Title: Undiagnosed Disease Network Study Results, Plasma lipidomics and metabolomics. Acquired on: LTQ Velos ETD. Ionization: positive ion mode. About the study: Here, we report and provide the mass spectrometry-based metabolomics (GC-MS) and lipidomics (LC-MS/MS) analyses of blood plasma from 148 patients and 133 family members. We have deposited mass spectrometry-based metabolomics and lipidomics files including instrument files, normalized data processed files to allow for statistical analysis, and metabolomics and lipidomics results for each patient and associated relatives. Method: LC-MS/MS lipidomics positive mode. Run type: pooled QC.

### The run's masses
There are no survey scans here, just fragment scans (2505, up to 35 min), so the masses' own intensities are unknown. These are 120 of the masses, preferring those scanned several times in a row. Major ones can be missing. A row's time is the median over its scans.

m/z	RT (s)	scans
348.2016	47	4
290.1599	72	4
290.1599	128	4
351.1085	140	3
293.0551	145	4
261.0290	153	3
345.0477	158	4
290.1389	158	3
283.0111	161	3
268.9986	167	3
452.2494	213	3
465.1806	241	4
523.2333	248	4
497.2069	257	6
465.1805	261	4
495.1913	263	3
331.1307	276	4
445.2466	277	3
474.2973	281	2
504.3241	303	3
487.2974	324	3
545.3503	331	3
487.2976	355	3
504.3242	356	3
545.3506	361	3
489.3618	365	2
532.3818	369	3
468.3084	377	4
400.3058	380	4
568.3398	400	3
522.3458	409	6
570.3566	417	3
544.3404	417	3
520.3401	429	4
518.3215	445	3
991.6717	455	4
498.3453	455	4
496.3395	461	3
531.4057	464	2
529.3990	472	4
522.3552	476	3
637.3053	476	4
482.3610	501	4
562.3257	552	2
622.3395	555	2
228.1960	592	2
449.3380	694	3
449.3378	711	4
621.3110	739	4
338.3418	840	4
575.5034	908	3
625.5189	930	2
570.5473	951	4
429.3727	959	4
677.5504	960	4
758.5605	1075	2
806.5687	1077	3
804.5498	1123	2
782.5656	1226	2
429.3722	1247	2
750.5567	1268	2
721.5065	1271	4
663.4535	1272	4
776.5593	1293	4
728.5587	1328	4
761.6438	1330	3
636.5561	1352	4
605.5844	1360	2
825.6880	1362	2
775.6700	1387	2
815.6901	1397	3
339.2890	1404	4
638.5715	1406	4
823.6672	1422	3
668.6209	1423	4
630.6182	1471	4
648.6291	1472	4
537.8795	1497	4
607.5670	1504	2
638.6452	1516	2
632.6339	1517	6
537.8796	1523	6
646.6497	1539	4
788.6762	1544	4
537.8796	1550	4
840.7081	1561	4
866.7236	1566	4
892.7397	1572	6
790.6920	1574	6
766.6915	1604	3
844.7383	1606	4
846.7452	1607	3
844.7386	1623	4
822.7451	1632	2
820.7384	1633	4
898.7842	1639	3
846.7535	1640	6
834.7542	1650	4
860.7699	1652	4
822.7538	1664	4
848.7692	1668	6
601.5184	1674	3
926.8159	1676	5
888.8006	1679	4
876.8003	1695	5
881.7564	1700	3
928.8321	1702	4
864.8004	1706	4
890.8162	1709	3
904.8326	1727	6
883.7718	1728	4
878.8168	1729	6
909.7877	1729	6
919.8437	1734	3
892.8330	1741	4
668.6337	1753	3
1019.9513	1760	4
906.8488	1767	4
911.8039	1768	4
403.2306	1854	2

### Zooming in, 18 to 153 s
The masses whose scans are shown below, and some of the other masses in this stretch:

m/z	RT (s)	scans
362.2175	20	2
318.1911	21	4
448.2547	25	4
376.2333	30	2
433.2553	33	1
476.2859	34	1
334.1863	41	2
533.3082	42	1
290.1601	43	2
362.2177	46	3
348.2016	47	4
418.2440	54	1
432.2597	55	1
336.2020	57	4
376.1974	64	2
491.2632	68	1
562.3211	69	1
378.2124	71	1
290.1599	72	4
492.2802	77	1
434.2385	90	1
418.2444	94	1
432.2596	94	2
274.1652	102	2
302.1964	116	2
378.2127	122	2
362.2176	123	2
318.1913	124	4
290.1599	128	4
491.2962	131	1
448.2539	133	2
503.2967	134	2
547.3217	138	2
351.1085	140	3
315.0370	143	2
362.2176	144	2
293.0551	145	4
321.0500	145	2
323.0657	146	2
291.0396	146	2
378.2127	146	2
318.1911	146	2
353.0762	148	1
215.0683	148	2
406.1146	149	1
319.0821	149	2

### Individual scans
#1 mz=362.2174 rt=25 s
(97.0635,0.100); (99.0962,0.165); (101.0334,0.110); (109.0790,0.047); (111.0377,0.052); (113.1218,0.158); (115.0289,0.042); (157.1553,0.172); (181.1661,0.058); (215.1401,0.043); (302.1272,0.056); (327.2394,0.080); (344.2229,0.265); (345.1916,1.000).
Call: Likely formula C17H28O7 ([M+NH4]+, ion C17H32NO7+). A better scan would help confirm this.
Peaks:
  345.1916 = C17H29O7+ (loss of NH3)

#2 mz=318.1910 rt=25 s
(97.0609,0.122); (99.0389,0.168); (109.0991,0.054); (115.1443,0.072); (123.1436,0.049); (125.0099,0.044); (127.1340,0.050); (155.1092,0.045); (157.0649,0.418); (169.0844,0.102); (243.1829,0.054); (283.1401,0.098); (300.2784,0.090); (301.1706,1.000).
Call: The ion is C15H28NO6+. A better scan would help confirm this. Some main peaks are unassigned, so the spectrum may be mixed.

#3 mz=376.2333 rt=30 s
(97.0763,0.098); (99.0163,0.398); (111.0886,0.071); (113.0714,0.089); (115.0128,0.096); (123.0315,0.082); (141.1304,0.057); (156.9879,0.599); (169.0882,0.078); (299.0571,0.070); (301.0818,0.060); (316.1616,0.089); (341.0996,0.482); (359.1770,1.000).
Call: Fragments with one fitting formula: 113.0714 C5H9N2O+, 97.0763 C5H9N2+.

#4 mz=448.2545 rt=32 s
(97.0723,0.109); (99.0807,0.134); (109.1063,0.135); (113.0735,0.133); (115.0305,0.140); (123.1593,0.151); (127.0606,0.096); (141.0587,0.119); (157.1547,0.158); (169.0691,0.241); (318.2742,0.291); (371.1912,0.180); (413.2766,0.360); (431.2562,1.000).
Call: Fragments with one fitting formula: 99.0807 C6H11O+.

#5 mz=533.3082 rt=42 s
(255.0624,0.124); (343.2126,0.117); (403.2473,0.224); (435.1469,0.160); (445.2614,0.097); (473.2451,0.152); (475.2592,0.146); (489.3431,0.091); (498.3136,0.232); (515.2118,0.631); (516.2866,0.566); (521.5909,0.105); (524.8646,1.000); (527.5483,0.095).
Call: Ion formula probably C28H46NaO8+. A better scan would help confirm this.

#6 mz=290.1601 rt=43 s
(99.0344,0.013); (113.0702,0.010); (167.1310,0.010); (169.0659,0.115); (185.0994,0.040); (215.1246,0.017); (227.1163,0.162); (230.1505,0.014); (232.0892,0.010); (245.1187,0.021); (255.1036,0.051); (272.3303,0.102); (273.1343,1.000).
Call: Likely formula C13H20O6 ([M+NH4]+, ion C13H24NO6+). A better scan would help confirm this.
Peaks:
  227.1163 = C11H17NO4+•
  273.1343 = C13H21O6+ (loss of NH3)
Candidates for C13H20O6 [M+NH4]+, with the chance of each:
  6,8-dioxotridecanedioic acid, O=C(O)CCCCC(=O)CC(=O)CCCCC(=O)O 4%
  CCC1CC(=O)OC(C)CC(=O)OC(C)CC(=O)O1 3%
  CC(C)(CC(=O)CC(=O)CC(C)(C)C(=O)O)C(=O)O (in silico) 3%
  other 90%

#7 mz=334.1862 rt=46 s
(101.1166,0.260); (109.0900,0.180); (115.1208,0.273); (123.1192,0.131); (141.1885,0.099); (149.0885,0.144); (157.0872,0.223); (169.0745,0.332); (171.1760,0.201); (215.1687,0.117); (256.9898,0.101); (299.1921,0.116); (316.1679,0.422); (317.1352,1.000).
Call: Ion formula probably C15H28NO7+. A better scan would help confirm this.

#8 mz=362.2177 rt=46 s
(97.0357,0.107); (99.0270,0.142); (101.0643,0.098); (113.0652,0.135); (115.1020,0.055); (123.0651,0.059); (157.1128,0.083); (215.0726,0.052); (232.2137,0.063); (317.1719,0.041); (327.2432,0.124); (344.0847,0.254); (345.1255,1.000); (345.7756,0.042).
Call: The ion is C17H32NO7+. A better scan would help confirm this. Some main peaks are unassigned, so the spectrum may be mixed.

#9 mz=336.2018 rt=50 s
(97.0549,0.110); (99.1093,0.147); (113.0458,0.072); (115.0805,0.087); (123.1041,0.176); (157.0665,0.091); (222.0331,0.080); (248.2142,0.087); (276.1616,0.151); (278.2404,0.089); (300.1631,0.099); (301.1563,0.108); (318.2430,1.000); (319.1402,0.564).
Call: Ion formula probably C15H30NO7+. This ion alone may not settle the call.

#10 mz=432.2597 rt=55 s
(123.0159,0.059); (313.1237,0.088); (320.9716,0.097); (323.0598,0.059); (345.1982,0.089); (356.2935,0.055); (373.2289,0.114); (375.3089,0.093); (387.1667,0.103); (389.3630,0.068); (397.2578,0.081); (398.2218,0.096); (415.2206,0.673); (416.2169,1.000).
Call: Ion formula probably C21H38NO8+. A better scan would help confirm this. Some main peaks are unassigned, so the spectrum may be mixed.

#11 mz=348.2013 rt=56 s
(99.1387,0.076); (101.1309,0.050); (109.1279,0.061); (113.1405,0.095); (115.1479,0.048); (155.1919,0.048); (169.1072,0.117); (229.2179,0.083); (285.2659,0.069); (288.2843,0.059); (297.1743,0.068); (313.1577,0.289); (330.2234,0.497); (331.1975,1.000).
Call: Ion formula probably C16H30NO7+. A better scan would help confirm this.

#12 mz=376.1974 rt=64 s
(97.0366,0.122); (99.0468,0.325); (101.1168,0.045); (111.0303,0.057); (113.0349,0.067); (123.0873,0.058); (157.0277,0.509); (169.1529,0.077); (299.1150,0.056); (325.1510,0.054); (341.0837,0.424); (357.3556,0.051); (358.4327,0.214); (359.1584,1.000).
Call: Ion formula probably C17H30NO8+. A better scan would help confirm this.

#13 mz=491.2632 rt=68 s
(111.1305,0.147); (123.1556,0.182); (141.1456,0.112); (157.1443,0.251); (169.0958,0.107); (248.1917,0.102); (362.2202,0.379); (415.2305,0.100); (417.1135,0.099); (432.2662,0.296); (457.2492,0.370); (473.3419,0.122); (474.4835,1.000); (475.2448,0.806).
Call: Precursor loses C5H7NO3 to 362.2202. Fragments with one fitting formula: 157.1443 C7H17N4+.

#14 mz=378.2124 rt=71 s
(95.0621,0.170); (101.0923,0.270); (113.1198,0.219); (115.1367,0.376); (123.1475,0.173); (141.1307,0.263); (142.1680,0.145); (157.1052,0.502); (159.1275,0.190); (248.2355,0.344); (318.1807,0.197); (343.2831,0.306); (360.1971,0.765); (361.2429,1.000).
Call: Ion formula probably C17H32NO8+. A better scan would help confirm this.

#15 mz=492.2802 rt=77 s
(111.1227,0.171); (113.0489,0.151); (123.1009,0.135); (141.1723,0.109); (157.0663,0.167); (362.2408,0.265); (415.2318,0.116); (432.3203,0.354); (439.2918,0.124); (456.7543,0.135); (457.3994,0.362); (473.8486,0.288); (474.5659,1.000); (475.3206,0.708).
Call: The ion is C23H42NO10+. A better scan would help confirm this.

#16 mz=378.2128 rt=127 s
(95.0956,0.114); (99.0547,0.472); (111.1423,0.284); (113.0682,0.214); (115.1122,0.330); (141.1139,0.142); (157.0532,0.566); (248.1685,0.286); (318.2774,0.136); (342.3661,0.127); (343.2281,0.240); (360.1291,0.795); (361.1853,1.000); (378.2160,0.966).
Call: Fragments with one fitting formula: 141.1139 C6H13N4+, 115.1122 C7H15O+.

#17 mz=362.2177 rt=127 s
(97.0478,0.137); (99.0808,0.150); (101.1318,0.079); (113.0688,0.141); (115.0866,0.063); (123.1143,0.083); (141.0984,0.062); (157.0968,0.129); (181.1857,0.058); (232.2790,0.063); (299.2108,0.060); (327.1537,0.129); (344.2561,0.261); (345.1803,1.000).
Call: The ion is C17H32NO7+. A better scan would help confirm this.

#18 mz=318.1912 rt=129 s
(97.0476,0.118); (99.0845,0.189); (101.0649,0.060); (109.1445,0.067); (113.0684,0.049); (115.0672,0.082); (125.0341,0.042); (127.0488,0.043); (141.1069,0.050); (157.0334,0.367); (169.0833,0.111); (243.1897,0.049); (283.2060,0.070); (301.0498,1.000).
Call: The ion is C15H28NO6+. A better scan would help confirm this. Some main peaks are unassigned, so the spectrum may be mixed.

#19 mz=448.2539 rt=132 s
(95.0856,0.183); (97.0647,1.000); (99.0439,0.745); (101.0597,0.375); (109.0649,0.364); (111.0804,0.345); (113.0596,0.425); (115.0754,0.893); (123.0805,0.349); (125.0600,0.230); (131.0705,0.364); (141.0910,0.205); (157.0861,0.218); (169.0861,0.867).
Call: Ion formula probably C21H38NO9+.
Peaks:
  95.0856 = C7H11+
  97.0647 = C6H9O+
  99.0439 = C5H7O2+
  101.0597 = C5H9O2+
  109.0649 = C7H9O+
  111.0804 = C7H11O+
  113.0596 = C6H9O2+
  115.0754 = C6H11O2+
  123.0805 = C8H11O+
  125.0600 = C7H9O2+
  131.0705 = C6H11O3+
  141.0910 = C8H13O2+
  157.0861 = C8H13O3+
  169.0861 = C9H13O3+

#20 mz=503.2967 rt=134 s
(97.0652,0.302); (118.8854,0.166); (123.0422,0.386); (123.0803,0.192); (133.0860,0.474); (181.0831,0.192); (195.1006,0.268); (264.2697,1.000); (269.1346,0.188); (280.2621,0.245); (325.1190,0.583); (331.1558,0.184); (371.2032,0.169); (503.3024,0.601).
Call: Fragments with one fitting formula: 133.0860 C6H13O3+, 123.0803 C8H11O+, 97.0652 C6H9O+. Possible markers: 133.0860 (polyethylene glycol unit).

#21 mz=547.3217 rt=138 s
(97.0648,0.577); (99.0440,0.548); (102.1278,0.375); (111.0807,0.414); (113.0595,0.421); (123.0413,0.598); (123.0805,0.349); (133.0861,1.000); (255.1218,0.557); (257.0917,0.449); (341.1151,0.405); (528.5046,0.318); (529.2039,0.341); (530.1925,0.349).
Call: Fragments with one fitting formula: 133.0861 C6H13O3+, 123.0805 C8H11O+, 113.0595 C6H9O2+, 111.0807 C7H11O+, 102.1278 C6H16N+, 99.0440 C5H7O2+, 97.0648 C6H9O+. Possible markers: 133.0861 (polyethylene glycol unit).

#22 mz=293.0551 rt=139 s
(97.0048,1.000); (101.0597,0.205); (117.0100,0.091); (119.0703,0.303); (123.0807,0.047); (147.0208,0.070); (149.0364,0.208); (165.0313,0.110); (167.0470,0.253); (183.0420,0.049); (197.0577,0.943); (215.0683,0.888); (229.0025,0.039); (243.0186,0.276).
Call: Likely inorganic or metal-containing ion. A better scan would help confirm this.

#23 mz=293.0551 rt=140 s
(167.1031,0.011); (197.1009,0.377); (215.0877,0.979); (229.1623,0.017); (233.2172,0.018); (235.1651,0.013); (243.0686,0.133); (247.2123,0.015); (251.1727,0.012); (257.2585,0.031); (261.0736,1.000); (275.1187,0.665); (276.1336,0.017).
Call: Likely inorganic or metal-containing ion. A better scan would help confirm this.

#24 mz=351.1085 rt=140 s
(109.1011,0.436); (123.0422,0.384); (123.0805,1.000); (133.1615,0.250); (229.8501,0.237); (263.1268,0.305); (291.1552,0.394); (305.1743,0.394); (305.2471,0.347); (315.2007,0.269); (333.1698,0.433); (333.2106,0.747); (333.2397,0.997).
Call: Fragments with one fitting formula: 123.0805 C8H11O+, 109.1011 C8H13+.

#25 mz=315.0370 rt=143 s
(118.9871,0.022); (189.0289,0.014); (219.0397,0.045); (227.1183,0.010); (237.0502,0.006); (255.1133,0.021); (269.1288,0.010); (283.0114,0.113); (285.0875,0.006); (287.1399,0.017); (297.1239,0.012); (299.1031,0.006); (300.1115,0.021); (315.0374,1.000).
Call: Ion formula probably C7H18NaO8P2+.
Peaks:
  118.9871 = CH5NaO3P+ (loss of C6H13O5P)
  189.0289 = C5H11NaO4P+ (loss of C2H7O4P)
  219.0397 = C6H13NaO5P+ (loss of CH5O3P)
  283.0114 = C6H14NaO7P2+ (loss of CH4O)
  315.0374 = C7H18NaO8P2+ (precursor)

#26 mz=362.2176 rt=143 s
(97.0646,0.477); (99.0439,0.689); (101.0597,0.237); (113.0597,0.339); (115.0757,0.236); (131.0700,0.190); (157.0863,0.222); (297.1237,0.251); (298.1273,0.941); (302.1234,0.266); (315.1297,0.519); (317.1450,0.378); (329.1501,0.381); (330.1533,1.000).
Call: The ion is C17H32NO7+. A better scan would help confirm this.

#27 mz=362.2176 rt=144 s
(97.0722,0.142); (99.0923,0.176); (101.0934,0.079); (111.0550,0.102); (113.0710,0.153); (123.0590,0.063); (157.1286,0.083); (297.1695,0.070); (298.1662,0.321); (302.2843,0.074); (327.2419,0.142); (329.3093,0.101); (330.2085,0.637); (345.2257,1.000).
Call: Fragments with one fitting formula: 113.0710 C5H9N2O+, 111.0550 C5H7N2O+, 99.0923 C5H11N2+.

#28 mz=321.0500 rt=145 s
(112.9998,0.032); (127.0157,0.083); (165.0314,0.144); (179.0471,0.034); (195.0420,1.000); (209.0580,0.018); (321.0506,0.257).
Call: Formula candidates: C8H19O9P2+ 0.85; C14H15ClNaO5+ 0.14. The first would be C8H18O9P2 as [M+H]+. Under C8H19O9P2+: fragments: 195.0420 C6H12O5P+, 165.0314 C5H10O4P+, 127.0157 C2H8O4P+.

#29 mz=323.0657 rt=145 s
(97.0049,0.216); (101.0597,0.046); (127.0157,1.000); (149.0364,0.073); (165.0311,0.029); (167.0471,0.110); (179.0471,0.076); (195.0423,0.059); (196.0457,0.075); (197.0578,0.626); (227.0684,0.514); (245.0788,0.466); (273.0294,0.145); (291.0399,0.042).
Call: Ion formula probably C8H21O9P2+.
Peaks:
  97.0049 = CH6O3P+
  101.0597 = C5H9O2+
  127.0157 = C2H8O4P+ (loss of C6H13O5P)
  149.0364 = C5H10O3P+
  167.0471 = C5H12O4P+ (loss of C3H9O5P)
  179.0471 = C6H12O4P+
  195.0423 = C6H12O5P+
  197.0578 = C6H14O5P+ (loss of C2H7O4P)
  227.0684 = C7H16O6P+ (loss of CH5O3P)
  273.0294 = C7H15O7P2+
  291.0399 = C7H17O8P2+ (loss of CH4O)

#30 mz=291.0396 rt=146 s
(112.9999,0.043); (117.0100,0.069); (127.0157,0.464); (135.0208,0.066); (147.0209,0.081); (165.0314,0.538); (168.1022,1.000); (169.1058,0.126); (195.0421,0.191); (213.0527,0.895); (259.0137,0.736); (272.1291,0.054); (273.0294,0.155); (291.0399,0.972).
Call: Likely metal adduct ion.

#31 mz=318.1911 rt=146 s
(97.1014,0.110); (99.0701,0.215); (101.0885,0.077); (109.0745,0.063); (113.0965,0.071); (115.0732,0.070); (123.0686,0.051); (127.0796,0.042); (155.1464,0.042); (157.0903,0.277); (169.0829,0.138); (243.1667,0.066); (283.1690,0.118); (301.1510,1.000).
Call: The ion is C15H28NO6+. A better scan would help confirm this.

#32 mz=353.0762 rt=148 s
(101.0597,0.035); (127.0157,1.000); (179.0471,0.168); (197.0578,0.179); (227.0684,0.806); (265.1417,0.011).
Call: Likely formula C9H22O10P2 ([M+H]+, ion C9H23O10P2+).
Peaks:
  127.0157 = C2H8O4P+
  179.0471 = C6H12O4P+
  197.0578 = C6H14O5P+ (loss of C3H9O5P)
  227.0684 = C7H16O6P+ (loss of C2H7O4P)
Candidates for C9H22O10P2 [M+H]+, with the chance of each:
  COP(=O)(OC)OCC(CO)(CO)COP(=O)(OC)OC (in silico) 18%
  other 82%

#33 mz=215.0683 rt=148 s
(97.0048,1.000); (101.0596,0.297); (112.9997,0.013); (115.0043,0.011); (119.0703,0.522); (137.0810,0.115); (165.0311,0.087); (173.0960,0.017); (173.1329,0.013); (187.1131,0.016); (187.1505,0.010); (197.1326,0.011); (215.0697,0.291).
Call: Ion formula probably C6H16O6P+. Class: Organic phosphonic acids and derivatives.
Peaks:
  97.0048 = CH6O3P+ (loss of C5H10O3)
  101.0596 = C5H9O2+
  119.0703 = C5H11O3+ (loss of CH5O3P)
  165.0311 = C5H10O4P+
  215.0697 = C6H16O6P+ (precursor)

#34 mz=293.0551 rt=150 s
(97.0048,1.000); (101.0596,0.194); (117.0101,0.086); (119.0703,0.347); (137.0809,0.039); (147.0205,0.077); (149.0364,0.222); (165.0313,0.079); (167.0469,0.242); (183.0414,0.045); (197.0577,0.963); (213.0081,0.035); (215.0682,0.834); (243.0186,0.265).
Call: Likely inorganic or metal-containing ion. A better scan would help confirm this.

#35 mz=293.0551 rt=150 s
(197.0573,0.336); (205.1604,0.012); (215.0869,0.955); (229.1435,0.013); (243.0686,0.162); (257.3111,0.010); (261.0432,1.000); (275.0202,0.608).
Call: Likely inorganic or metal-containing ion. A better scan would help confirm this.

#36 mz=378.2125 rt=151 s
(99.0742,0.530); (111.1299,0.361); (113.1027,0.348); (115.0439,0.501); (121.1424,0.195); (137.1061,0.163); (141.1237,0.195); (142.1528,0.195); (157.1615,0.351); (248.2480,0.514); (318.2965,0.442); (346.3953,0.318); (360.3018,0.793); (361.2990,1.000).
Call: Ion formula probably C17H32NO8+. This ion alone may not settle the call.

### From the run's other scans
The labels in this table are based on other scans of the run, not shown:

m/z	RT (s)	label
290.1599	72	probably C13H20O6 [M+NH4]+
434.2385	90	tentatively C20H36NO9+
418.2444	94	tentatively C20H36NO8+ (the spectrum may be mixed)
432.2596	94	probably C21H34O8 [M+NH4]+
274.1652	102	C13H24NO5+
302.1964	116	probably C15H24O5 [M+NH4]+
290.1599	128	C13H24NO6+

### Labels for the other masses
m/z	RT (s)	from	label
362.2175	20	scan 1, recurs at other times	probably C17H28O7 [M+NH4]+ (perhaps background, or a peak's tail)
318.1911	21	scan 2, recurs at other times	probably C15H28NO6+ (the spectrum may be mixed) (perhaps background, or a peak's tail)
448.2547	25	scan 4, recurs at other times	unassigned (perhaps background, or a peak's tail)
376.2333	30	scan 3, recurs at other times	unassigned (perhaps background, or a peak's tail)
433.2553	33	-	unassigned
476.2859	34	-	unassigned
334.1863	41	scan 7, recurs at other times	tentatively C15H28NO7+ (perhaps background, or a peak's tail)
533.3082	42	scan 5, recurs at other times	tentatively C28H46NaO8+ (perhaps background, or a peak's tail)
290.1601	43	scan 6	probably C13H20O6 [M+NH4]+
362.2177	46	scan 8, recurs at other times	probably C17H32NO7+ (the spectrum may be mixed) (perhaps background, or a peak's tail)
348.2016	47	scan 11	tentatively C16H30NO7+
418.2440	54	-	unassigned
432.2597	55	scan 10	tentatively C21H38NO8+ (the spectrum may be mixed)
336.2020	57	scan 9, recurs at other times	tentatively C15H30NO7+ (perhaps background, or a peak's tail)
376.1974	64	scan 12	tentatively C17H30NO8+
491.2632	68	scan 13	unassigned
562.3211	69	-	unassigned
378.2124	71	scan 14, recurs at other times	tentatively C17H32NO8+ (perhaps background, or a peak's tail)
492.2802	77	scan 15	probably C23H42NO10+
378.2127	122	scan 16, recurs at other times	unassigned (perhaps background, or a peak's tail)
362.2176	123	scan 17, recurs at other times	probably C17H32NO7+ (perhaps background, or a peak's tail)
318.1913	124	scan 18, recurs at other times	probably C15H28NO6+ (the spectrum may be mixed) (perhaps background, or a peak's tail)
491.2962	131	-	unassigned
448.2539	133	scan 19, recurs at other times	tentatively C21H38NO9+ (perhaps background, or a peak's tail)
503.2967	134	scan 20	unassigned
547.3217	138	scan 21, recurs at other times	unassigned (perhaps background, or a peak's tail)
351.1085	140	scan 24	unassigned
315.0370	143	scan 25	tentatively C7H18NaO8P2+
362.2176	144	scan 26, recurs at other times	probably C17H32NO7+ (perhaps background, or a peak's tail)
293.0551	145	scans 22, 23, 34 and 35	probably an inorganic or metal-containing ion
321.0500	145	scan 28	unassigned
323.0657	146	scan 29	tentatively C8H21O9P2+
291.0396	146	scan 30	probably a metal adduct ion
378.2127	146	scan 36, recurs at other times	tentatively C17H32NO8+ (perhaps background, or a peak's tail)
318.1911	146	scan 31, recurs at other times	probably C15H28NO6+ (perhaps background, or a peak's tail)
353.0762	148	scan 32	probably C9H22O10P2 [M+H]+
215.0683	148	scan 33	tentatively C6H16O6P+
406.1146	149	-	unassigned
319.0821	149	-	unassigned